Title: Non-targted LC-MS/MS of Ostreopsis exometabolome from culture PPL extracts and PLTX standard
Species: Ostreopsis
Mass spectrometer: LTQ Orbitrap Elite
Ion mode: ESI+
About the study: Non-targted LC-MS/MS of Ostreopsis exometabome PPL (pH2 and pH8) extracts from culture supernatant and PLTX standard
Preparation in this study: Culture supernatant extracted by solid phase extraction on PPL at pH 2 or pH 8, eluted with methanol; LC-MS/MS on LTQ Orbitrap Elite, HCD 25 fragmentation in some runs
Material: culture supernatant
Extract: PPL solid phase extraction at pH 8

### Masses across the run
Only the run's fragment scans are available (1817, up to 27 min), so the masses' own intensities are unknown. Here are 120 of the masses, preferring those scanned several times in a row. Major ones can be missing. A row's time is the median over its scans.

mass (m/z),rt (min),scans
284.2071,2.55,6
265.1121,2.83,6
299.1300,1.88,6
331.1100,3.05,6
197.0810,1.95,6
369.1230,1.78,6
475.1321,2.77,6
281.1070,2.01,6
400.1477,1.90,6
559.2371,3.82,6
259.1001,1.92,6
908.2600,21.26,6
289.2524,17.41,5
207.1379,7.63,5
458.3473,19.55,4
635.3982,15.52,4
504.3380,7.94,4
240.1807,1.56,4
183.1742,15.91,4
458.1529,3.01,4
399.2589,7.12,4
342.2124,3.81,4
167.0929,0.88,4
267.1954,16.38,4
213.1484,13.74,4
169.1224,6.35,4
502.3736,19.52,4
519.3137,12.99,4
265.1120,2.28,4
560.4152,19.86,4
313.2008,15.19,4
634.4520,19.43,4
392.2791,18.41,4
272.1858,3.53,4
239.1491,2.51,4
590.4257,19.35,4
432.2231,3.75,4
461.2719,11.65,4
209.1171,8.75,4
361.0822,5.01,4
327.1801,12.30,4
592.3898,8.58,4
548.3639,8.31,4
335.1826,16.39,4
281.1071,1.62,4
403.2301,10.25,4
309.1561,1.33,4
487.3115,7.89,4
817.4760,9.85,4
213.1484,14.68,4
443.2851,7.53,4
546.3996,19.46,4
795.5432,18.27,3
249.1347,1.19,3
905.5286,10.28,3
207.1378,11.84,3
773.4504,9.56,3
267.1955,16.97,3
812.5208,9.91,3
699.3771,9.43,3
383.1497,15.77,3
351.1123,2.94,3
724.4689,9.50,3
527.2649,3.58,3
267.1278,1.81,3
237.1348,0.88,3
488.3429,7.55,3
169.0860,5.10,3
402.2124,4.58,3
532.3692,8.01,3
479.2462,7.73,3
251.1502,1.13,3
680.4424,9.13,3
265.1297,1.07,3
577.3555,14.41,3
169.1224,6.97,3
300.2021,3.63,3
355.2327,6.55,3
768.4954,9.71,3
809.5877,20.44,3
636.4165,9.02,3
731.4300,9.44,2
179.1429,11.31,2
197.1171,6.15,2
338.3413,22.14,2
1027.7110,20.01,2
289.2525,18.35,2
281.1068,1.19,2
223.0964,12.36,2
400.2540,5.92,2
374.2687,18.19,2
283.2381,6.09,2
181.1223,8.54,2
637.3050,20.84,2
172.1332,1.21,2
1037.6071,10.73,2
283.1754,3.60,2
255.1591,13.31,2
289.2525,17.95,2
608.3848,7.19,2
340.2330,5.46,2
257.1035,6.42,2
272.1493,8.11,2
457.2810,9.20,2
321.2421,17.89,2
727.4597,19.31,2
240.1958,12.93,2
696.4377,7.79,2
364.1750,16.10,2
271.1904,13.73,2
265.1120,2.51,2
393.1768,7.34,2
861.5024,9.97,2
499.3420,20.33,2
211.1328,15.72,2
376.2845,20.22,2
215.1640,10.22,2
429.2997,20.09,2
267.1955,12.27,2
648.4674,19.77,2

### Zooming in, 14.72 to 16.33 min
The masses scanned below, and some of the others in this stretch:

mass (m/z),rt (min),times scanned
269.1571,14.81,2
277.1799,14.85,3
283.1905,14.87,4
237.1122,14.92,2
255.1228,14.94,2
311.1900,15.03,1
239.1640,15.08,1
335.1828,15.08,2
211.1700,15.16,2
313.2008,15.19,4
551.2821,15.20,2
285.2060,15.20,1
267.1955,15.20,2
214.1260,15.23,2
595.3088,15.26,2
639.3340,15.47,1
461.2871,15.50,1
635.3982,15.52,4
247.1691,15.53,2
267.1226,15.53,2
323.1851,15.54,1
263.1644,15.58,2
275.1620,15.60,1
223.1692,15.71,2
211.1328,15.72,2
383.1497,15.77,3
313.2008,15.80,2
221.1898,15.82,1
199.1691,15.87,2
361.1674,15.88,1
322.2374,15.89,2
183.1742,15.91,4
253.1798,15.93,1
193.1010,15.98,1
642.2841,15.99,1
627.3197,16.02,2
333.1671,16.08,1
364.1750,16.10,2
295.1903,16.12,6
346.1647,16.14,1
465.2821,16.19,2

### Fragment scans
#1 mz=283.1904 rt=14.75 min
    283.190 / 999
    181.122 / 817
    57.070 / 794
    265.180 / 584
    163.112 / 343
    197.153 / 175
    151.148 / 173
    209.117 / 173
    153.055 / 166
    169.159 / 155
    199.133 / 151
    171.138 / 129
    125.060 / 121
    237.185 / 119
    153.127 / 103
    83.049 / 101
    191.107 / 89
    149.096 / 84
Ion formula C16H27O4+; adduct and structure open.
Peak formulas, by exact mass: 57.070 = C4H9+ | 83.049 = C5H7O+ | 125.060 = C7H9O2+ | 149.096 = C10H13O+ | 151.148 = C11H19+ | 153.055 = C8H9O3+ | 153.127 = C10H17O+ | 163.112 = C11H15O+ | 169.159 = C11H21O+ | 171.138 = C10H19O2+ | 181.122 = C11H17O2+ | 197.153 = C12H21O2+ (C4H6O2 lost) | 199.133 = C11H19O3+ (C5H8O lost) | 209.117 = C12H17O3+ (C4H10O lost) | 237.185 = C15H25O2+ (CH2O2 lost) | 265.180 = C16H25O3+ (H2O lost) | 283.190 = C16H27O4+ (precursor)

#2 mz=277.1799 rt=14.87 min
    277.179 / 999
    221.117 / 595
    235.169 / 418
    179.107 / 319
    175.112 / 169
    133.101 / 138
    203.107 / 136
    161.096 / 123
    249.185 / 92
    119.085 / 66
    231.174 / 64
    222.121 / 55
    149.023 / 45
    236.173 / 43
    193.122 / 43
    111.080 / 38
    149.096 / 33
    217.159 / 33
Ion formula C17H25O3+; adduct and structure open.
Peak formulas, by exact mass: 111.080 = C7H11O+ | 119.085 = C9H11+ | 133.101 = C10H13+ | 149.023 = C8H5O3+ | 149.096 = C10H13O+ | 161.096 = C11H13O+ | 175.112 = C12H15O+ | 179.107 = C11H15O2+ (C6H10O lost) | 193.122 = C12H17O2+ (C5H8O lost) | 203.107 = C13H15O2+ (C4H10O lost) | 217.159 = C15H21O+ (C2H4O2 lost) | 221.117 = C13H17O3+ (C4H8 lost) | 231.174 = C16H23O+ (CH2O2 lost) | 235.169 = C15H23O2+ (C2H2O lost) | 249.185 = C16H25O2+ (CO lost) | 277.179 = C17H25O3+ (precursor)

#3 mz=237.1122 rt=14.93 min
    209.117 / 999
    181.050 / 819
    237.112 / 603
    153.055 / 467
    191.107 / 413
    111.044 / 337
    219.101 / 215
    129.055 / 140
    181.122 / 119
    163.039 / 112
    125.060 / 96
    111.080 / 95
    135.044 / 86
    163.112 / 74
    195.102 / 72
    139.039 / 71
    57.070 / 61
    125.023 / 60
Ion formula C13H17O4+; adduct and structure open.
Peak formulas, by exact mass: 57.070 = C4H9+ | 111.044 = C6H7O2+ | 111.080 = C7H11O+ | 125.023 = C6H5O3+ | 125.060 = C7H9O2+ | 129.055 = C6H9O3+ | 135.044 = C8H7O2+ | 139.039 = C7H7O3+ (C6H10O lost) | 153.055 = C8H9O3+ (C5H8O lost) | 163.039 = C9H7O3+ (C4H10O lost) | 163.112 = C11H15O+ (C2H2O3 lost) | 181.050 = C9H9O4+ (C4H8 lost) | 181.122 = C11H17O2+ (C2O2 lost) | 191.107 = C12H15O2+ (CH2O2 lost) | 195.102 = C11H15O3+ (C2H2O lost) | 209.117 = C12H17O3+ (CO lost) | 219.101 = C13H15O3+ (H2O lost) | 237.112 = C13H17O4+ (precursor)

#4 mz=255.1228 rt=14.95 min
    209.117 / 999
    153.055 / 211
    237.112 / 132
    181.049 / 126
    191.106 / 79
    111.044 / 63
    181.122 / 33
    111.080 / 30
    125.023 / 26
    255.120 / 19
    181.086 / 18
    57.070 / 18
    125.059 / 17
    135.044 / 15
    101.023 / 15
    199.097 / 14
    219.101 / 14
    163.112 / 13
C13H19O5+; most likely C13H18O5 as [M+H]+. No structure assigned.
Candidates for C13H18O5 [M+H]+, with the chance of each: CC(=O)C(CC(=O)O)C1=C(O)CC(C)(C)CC1=O: 0.26 | CC1(C)CC(=O)C(=C(O)CCCC(=O)O)C(=O)C1: 0.22 | CC1(C)CC2(C)CC(=O)C1C(C(=O)O)C2C(=O)O: 0.09 | other: 0.43
Peak formulas, by exact mass: 111.044 = C6H7O2+ | 153.055 = C8H9O3+ | 181.049 = C9H9O4+ (C4H10O lost) | 191.106 = C12H15O2+ (CH2O2 + H2O lost) | 209.117 = C12H17O3+ (CH2O2 lost) | 237.112 = C13H17O4+ (H2O lost) | 255.120 = C13H19O5+ (precursor)

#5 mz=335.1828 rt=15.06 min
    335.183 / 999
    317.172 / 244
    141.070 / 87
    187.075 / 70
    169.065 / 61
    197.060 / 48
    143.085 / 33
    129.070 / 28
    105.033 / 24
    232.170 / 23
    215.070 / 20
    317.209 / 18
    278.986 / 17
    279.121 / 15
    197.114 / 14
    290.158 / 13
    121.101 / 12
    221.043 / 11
Best ion formula, uncertain: C17H28NaO5+.
Peak formulas, by exact mass: 105.033 = C7H5O+ | 121.101 = C9H13+ | 129.070 = C10H9+ | 141.070 = C11H9+ | 143.085 = C11H11+ | 169.065 = C12H9O+ | 197.114 = C9H18NaO3+ | 279.121 = C13H20NaO5+ (C4H8 lost) | 317.172 = C17H26NaO4+ (H2O lost) | 335.183 = C17H28NaO5+ (precursor)

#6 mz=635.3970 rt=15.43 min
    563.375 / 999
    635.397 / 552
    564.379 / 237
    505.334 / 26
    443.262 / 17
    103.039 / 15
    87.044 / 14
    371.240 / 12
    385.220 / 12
Best ion formula, uncertain: C30H60NaO12+. Another ion of the same compound would help confirm this.
Peak formulas, by exact mass: 563.375 = C27H56NaO10+ (C3H4O2 lost) | 635.397 = C30H60NaO12+ (precursor)

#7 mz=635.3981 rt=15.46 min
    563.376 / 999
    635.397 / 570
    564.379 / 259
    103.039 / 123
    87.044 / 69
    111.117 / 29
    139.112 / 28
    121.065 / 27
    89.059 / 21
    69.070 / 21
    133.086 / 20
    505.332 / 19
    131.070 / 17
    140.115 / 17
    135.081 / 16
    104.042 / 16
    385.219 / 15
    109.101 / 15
Best ion formula, uncertain: C30H60NaO12+. Another ion of the same compound would help confirm this.
Peak formulas, by exact mass: 87.044 = C4H7O2+ | 103.039 = C4H7O3+ | 563.376 = C27H56NaO10+ (C3H4O2 lost) | 635.397 = C30H60NaO12+ (precursor)

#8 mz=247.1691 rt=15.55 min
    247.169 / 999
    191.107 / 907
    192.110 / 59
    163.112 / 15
C16H23O2+; most likely C16H22O2 as [M+H]+. No structure assigned.
Candidates for C16H22O2 [M+H]+, with the chance of each: 2,5-bis(3-methylbut-2-enyl)benzene-1,4-diol, CC(C)=CCc1cc(O)c(CC=C(C)C)cc1O: 0.10 | other: 0.90
Peak formulas, by exact mass: 191.107 = C12H15O2+ (C4H8 lost) | 247.169 = C16H23O2+ (precursor)

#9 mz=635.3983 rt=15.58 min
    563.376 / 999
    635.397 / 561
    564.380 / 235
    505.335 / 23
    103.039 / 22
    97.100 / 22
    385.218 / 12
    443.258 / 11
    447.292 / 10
C30H60NaO12+; most likely C30H60O12 as [M+Na]+. No structure assigned. Another ion of the same compound would help confirm this.
Peak formulas, by exact mass: 563.376 = C27H56NaO10+ (C3H4O2 lost) | 635.397 = C30H60NaO12+ (precursor)

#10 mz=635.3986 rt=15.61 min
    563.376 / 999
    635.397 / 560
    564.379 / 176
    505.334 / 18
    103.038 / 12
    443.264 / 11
Best ion formula, uncertain: C30H60NaO12+. Another ion of the same compound would help confirm this.
Peak formulas, by exact mass: 563.376 = C27H56NaO10+ (C3H4O2 lost) | 635.397 = C30H60NaO12+ (precursor)

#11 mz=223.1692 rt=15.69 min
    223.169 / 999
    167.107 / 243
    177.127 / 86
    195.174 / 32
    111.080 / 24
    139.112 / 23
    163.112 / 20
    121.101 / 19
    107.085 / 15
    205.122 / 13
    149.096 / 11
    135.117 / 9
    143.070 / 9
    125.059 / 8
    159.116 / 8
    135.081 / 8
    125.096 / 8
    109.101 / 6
C14H23O2+; most likely C14H22O2 as [M+H]+. No structure assigned.
Peak formulas, by exact mass: 107.085 = C8H11+ | 111.080 = C7H11O+ | 121.101 = C9H13+ | 139.112 = C9H15O+ (C5H8O lost) | 149.096 = C10H13O+ (C4H10O lost) | 163.112 = C11H15O+ (C3H8O lost) | 167.107 = C10H15O2+ (C4H8 lost) | 177.127 = C12H17O+ (C2H6O lost) | 195.174 = C13H23O+ (CO lost) | 223.169 = C14H23O2+ (precursor)

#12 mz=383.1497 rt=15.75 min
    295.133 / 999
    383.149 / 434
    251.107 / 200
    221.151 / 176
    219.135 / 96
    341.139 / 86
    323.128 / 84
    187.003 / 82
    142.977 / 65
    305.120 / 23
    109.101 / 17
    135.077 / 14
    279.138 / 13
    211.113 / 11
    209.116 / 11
Mass differences fit C5H8O4 to 251.107. Ranked ion formulas (unconfirmed): C17H28NaO6S+, score 0.10. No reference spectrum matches.

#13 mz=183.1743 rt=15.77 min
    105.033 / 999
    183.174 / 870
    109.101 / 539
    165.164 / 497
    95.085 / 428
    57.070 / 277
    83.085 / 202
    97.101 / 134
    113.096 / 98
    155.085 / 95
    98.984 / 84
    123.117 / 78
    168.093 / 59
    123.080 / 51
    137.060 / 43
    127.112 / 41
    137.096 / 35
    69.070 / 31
C12H23O+; most likely C12H22O as [M+H]+. No structure assigned.
Peak formulas, by exact mass: 57.070 = C4H9+ | 83.085 = C6H11+ | 95.085 = C7H11+ (C5H12O lost) | 97.101 = C7H13+ (C5H10O lost) | 109.101 = C8H13+ (C4H10O lost) | 113.096 = C7H13O+ (C5H10 lost) | 123.117 = C9H15+ (C3H8O lost) | 127.112 = C8H15O+ (C4H8 lost) | 165.164 = C12H21+ (H2O lost) | 183.174 = C12H23O+ (precursor)

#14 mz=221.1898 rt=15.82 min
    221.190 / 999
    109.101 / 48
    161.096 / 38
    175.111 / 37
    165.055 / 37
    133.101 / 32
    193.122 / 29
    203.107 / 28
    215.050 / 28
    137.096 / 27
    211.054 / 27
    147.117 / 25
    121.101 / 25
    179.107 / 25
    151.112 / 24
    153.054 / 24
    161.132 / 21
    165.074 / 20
Tentatively b-Caryophyllene oxide, C=C1CCC2OC2(C)CCC2C1CC2(C)C (C15H24O, [M+H]+).

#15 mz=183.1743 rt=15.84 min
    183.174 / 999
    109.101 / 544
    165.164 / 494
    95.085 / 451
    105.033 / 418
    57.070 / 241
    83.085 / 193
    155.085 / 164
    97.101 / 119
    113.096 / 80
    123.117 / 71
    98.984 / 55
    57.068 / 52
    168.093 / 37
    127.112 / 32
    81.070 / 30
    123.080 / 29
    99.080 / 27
C12H23O+; most likely C12H22O as [M+H]+. No structure assigned.
Peak formulas, by exact mass: 57.070 = C4H9+ | 81.070 = C6H9+ | 83.085 = C6H11+ | 95.085 = C7H11+ (C5H12O lost) | 97.101 = C7H13+ (C5H10O lost) | 99.080 = C6H11O+ (C6H12 lost) | 109.101 = C8H13+ (C4H10O lost) | 113.096 = C7H13O+ (C5H10 lost) | 123.117 = C9H15+ (C3H8O lost) | 127.112 = C8H15O+ (C4H8 lost) | 165.164 = C12H21+ (H2O lost) | 183.174 = C12H23O+ (precursor)

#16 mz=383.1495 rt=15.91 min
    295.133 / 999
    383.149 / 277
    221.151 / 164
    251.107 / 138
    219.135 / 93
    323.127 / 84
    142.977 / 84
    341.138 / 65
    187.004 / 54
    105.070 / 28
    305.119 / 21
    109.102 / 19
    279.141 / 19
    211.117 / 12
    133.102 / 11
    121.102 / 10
Mass differences fit C5H8O4 to 251.107. Ranked ion formulas (unconfirmed): C17H28NaO6S+, score 0.08. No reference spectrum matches.

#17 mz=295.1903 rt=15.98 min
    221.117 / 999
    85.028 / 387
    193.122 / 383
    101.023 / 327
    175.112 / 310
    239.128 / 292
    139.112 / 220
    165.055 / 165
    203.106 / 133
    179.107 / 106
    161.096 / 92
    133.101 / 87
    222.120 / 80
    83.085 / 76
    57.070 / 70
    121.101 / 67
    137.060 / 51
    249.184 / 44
C17H27O4+; most likely C17H26O4 as [M+H]+. No structure assigned.
Peak formulas, by exact mass: 57.070 = C4H9+ | 83.085 = C6H11+ | 85.028 = C4H5O2+ | 101.023 = C4H5O3+ | 121.101 = C9H13+ | 133.101 = C10H13+ | 137.060 = C8H9O2+ | 139.112 = C9H15O+ | 161.096 = C11H13O+ | 165.055 = C9H9O3+ | 175.112 = C12H15O+ | 179.107 = C11H15O2+ | 193.122 = C12H17O2+ | 221.117 = C13H17O3+ (C4H10O lost) | 239.128 = C13H19O4+ (C4H8 lost) | 249.184 = C16H25O2+ (CH2O2 lost)

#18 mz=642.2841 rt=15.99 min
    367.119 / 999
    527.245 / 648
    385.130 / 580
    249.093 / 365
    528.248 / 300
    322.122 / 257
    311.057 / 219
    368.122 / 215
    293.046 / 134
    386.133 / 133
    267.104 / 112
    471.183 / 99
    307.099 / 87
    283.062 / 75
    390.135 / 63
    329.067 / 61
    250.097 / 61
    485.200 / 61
Ranked ion formulas (unconfirmed): C33H44N3O8S+, score 0.12. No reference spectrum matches.

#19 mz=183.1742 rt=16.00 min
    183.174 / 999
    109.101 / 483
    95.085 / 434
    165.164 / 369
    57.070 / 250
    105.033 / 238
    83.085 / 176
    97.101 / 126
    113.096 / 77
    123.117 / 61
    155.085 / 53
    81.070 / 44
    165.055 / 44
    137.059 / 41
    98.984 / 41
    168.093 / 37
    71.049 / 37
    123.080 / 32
C12H23O+; most likely C12H22O as [M+H]+. No structure assigned.
Peak formulas, by exact mass: 57.070 = C4H9+ | 71.049 = C4H7O+ | 81.070 = C6H9+ | 83.085 = C6H11+ | 95.085 = C7H11+ (C5H12O lost) | 97.101 = C7H13+ (C5H10O lost) | 109.101 = C8H13+ (C4H10O lost) | 113.096 = C7H13O+ (C5H10 lost) | 123.117 = C9H15+ (C3H8O lost) | 165.164 = C12H21+ (H2O lost) | 183.174 = C12H23O+ (precursor)

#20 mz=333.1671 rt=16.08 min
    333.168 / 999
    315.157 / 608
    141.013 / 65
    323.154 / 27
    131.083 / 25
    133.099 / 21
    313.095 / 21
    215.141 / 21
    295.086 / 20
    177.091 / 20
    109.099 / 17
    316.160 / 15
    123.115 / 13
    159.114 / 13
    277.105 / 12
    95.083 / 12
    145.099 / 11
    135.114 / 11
C17H26NaO5+; most likely C17H26O5 as [M+Na]+. No structure assigned.
Peak formulas, by exact mass: 315.157 = C17H24NaO4+ (H2O lost) | 333.168 = C17H26NaO5+ (precursor)

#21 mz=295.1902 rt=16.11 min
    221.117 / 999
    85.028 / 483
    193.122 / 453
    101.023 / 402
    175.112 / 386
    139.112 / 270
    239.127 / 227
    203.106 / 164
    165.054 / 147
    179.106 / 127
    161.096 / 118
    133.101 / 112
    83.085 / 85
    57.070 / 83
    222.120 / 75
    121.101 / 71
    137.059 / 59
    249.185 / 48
C17H27O4+; most likely C17H26O4 as [M+H]+. No structure assigned.
Peak formulas, by exact mass: 57.070 = C4H9+ | 83.085 = C6H11+ | 85.028 = C4H5O2+ | 101.023 = C4H5O3+ | 121.101 = C9H13+ | 133.101 = C10H13+ | 137.059 = C8H9O2+ | 139.112 = C9H15O+ | 161.096 = C11H13O+ | 165.054 = C9H9O3+ | 175.112 = C12H15O+ | 179.106 = C11H15O2+ | 193.122 = C12H17O2+ | 221.117 = C13H17O3+ (C4H10O lost) | 239.127 = C13H19O4+ (C4H8 lost) | 249.185 = C16H25O2+ (CH2O2 lost)

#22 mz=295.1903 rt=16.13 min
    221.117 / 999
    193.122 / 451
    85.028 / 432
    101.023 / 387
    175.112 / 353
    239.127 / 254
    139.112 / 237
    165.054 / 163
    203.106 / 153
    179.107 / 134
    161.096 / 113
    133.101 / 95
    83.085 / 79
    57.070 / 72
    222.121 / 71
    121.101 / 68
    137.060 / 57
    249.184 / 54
C17H27O4+; most likely C17H26O4 as [M+H]+. No structure assigned.
Peak formulas, by exact mass: 57.070 = C4H9+ | 83.085 = C6H11+ | 85.028 = C4H5O2+ | 101.023 = C4H5O3+ | 121.101 = C9H13+ | 133.101 = C10H13+ | 137.060 = C8H9O2+ | 139.112 = C9H15O+ | 161.096 = C11H13O+ | 165.054 = C9H9O3+ | 175.112 = C12H15O+ | 179.107 = C11H15O2+ | 193.122 = C12H17O2+ | 221.117 = C13H17O3+ (C4H10O lost) | 239.127 = C13H19O4+ (C4H8 lost) | 249.184 = C16H25O2+ (CH2O2 lost)

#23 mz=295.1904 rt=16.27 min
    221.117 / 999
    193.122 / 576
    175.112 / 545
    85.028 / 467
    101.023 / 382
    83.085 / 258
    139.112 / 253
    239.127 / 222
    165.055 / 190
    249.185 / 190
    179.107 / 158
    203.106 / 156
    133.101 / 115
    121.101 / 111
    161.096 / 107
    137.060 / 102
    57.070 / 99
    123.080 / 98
C17H27O4+; most likely C17H26O4 as [M+H]+. No structure assigned.
Peak formulas, by exact mass: 57.070 = C4H9+ | 83.085 = C6H11+ | 85.028 = C4H5O2+ | 101.023 = C4H5O3+ | 121.101 = C9H13+ | 123.080 = C8H11O+ | 133.101 = C10H13+ | 137.060 = C8H9O2+ | 139.112 = C9H15O+ | 161.096 = C11H13O+ | 165.055 = C9H9O3+ | 175.112 = C12H15O+ | 179.107 = C11H15O2+ | 193.122 = C12H17O2+ | 221.117 = C13H17O3+ (C4H10O lost) | 239.127 = C13H19O4+ (C4H8 lost) | 249.185 = C16H25O2+ (CH2O2 lost)

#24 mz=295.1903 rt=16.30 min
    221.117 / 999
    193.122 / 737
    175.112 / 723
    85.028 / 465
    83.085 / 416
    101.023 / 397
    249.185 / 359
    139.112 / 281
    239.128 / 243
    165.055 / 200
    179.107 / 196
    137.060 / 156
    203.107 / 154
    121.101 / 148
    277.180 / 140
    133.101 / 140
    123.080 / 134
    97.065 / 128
C17H27O4+; most likely C17H26O4 as [M+H]+. No structure assigned.
Peak formulas, by exact mass: 83.085 = C6H11+ | 85.028 = C4H5O2+ | 97.065 = C6H9O+ | 101.023 = C4H5O3+ | 121.101 = C9H13+ | 123.080 = C8H11O+ | 133.101 = C10H13+ | 137.060 = C8H9O2+ | 139.112 = C9H15O+ | 165.055 = C9H9O3+ | 175.112 = C12H15O+ | 179.107 = C11H15O2+ | 193.122 = C12H17O2+ | 221.117 = C13H17O3+ (C4H10O lost) | 239.128 = C13H19O4+ (C4H8 lost) | 249.185 = C16H25O2+ (CH2O2 lost) | 277.180 = C17H25O3+ (H2O lost)

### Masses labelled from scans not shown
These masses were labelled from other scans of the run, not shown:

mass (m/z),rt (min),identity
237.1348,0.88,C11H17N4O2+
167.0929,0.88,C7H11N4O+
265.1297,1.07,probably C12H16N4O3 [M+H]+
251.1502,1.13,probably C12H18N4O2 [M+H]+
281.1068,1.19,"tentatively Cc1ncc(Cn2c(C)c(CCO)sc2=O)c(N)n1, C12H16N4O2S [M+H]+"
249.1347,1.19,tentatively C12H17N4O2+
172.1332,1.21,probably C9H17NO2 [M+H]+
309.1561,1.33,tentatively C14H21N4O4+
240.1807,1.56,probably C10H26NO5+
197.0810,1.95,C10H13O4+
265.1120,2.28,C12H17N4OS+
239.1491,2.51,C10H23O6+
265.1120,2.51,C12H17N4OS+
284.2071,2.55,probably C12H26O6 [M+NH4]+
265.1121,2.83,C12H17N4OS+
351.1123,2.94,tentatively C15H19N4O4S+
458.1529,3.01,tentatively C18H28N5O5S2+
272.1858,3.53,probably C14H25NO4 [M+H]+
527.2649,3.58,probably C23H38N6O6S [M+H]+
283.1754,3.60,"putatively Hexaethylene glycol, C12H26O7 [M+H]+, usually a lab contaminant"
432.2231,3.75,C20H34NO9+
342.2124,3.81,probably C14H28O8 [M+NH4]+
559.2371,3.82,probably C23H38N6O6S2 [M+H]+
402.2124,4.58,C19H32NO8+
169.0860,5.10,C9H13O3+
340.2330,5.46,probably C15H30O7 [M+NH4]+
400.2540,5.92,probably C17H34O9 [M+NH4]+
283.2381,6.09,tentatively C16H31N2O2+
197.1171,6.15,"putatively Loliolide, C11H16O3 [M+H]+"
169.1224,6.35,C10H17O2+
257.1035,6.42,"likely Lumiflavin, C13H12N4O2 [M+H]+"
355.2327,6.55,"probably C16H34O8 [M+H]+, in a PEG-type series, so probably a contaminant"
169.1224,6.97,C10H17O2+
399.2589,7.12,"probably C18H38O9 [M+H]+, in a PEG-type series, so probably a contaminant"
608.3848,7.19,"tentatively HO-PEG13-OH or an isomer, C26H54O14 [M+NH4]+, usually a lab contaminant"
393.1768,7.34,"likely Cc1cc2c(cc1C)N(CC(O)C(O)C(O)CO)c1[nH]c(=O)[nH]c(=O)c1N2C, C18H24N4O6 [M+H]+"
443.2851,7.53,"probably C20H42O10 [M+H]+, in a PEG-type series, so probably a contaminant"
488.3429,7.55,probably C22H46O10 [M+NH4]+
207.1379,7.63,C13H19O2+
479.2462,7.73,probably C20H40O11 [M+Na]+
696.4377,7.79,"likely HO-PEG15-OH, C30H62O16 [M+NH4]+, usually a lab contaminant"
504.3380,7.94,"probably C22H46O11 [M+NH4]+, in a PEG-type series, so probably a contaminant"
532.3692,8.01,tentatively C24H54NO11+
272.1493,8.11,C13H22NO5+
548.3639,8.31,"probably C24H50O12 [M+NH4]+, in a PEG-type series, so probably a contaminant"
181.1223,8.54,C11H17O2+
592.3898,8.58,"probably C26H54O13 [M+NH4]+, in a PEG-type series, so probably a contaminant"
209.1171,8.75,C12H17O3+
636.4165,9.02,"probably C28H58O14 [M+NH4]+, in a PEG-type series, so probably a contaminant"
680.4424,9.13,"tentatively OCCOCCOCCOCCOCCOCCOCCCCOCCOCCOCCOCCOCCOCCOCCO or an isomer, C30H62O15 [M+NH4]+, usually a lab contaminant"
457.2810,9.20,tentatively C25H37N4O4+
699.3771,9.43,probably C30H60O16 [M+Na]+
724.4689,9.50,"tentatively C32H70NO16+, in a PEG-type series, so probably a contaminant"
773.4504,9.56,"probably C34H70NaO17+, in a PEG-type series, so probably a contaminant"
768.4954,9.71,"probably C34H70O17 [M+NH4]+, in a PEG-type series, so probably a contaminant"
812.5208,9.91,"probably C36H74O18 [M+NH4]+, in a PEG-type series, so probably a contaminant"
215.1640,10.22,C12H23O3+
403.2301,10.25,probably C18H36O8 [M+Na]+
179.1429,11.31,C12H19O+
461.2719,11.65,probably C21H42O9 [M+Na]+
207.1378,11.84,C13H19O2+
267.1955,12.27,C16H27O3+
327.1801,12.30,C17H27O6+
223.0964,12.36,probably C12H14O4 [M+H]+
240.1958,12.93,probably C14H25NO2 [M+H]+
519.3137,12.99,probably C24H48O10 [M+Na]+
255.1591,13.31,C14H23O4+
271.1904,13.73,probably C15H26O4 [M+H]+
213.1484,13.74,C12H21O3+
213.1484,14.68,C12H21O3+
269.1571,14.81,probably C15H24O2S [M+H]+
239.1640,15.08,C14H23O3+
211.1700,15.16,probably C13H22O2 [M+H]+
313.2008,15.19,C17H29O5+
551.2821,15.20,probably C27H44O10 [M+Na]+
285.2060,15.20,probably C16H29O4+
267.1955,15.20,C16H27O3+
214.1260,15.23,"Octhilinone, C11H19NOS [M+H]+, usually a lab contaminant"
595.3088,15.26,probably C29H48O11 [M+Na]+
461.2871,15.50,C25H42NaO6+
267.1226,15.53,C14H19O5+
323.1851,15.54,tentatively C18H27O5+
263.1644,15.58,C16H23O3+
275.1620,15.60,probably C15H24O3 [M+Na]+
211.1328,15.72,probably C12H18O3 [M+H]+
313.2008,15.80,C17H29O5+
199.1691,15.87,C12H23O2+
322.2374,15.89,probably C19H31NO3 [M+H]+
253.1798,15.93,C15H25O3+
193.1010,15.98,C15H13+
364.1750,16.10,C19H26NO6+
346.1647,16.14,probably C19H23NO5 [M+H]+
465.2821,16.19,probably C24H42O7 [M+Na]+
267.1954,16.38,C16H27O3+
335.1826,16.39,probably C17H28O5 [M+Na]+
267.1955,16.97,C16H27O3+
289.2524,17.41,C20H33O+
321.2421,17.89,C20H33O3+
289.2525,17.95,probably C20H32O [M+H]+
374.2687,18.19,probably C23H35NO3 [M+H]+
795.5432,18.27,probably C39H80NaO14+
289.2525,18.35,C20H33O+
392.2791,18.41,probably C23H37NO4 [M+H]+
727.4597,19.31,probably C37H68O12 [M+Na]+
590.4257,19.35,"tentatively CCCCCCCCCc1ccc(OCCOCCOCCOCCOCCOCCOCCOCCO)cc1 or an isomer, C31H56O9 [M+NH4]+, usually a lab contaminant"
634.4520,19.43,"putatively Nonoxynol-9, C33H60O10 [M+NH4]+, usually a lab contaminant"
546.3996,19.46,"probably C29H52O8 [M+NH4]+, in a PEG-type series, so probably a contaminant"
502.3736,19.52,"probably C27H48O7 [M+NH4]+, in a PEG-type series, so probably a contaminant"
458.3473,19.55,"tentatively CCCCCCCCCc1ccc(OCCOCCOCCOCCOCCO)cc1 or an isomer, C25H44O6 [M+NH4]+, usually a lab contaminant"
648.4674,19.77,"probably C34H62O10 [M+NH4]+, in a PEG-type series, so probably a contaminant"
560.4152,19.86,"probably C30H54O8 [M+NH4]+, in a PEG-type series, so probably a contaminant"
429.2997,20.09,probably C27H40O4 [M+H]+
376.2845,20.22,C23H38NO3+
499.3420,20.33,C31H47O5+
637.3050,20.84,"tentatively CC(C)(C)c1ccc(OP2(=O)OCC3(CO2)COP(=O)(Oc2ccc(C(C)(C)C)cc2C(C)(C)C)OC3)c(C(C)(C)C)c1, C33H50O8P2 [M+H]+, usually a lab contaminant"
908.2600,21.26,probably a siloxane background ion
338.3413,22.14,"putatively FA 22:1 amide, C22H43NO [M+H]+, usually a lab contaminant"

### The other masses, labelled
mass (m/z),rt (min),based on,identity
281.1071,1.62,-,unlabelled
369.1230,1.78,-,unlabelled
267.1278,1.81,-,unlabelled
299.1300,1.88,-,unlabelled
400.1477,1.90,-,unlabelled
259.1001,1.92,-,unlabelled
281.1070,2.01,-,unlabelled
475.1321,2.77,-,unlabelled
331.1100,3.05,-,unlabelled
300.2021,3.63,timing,"probably [M+NH4]+ of the molecule that gives 283.1754 (putatively Hexaethylene glycol), usually a lab contaminant"
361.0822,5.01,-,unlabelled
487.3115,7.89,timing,"probably [M+H]+ of the molecule that gives 504.3380 (C22H46O11), in a PEG-type series, so probably a contaminant"
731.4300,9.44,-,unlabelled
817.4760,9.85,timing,"probably [M+Na]+ of the molecule that gives 812.5208 (C36H74O18), in a PEG-type series, so probably a contaminant"
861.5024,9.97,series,"probably an ethoxylated polymer, one of a series 44.026 Da apart in neutral mass"
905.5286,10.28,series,"probably an ethoxylated polymer, one of a series 44.026 Da apart in neutral mass"
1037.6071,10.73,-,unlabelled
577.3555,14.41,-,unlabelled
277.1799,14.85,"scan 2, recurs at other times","C17H25O3+ (perhaps background, or a peak's tail)"
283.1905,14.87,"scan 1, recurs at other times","C16H27O4+ (perhaps background, or a peak's tail)"
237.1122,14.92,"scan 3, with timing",probably [M+H-H2O]+ of the molecule that gives 255.1228 (C13H18O5)
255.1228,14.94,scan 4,probably C13H18O5 [M+H]+
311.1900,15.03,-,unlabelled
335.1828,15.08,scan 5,tentatively C17H28NaO5+
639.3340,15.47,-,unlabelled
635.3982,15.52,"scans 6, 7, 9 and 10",probably C30H60O12 [M+Na]+
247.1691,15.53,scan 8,probably C16H22O2 [M+H]+
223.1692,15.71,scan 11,probably C14H22O2 [M+H]+
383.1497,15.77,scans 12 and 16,unlabelled
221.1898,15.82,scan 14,"tentatively b-Caryophyllene oxide, C15H24O [M+H]+"
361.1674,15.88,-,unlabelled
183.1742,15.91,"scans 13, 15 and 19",probably C12H22O [M+H]+
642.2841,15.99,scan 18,unlabelled
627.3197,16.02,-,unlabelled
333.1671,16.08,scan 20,probably C17H26O5 [M+Na]+
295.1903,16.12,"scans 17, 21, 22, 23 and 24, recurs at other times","probably C17H26O4 [M+H]+ (perhaps background, or a peak's tail)"
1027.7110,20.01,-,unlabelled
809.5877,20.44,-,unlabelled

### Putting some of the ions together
- At 3.60 min, 2 masses probably come from one molecule, putatively Hexaethylene glycol (C12H26O7), usually a lab contaminant: 283.1754 [M+H]+ and 300.2021 [M+NH4]+.
- At 7.94 min, 2 masses probably come from one molecule, C22H46O11, in a PEG-type series, so probably a contaminant: 504.3380 [M+NH4]+ and 487.3115 [M+H]+.
- At 9.91 min, 2 masses probably come from one molecule, C36H74O18, in a PEG-type series, so probably a contaminant: 812.5208 [M+NH4]+ and 817.4760 [M+Na]+.
- At 14.94 min, 2 masses probably come from one molecule, C13H18O5: 255.1228 [M+H]+ and 237.1122 [M+H-H2O]+.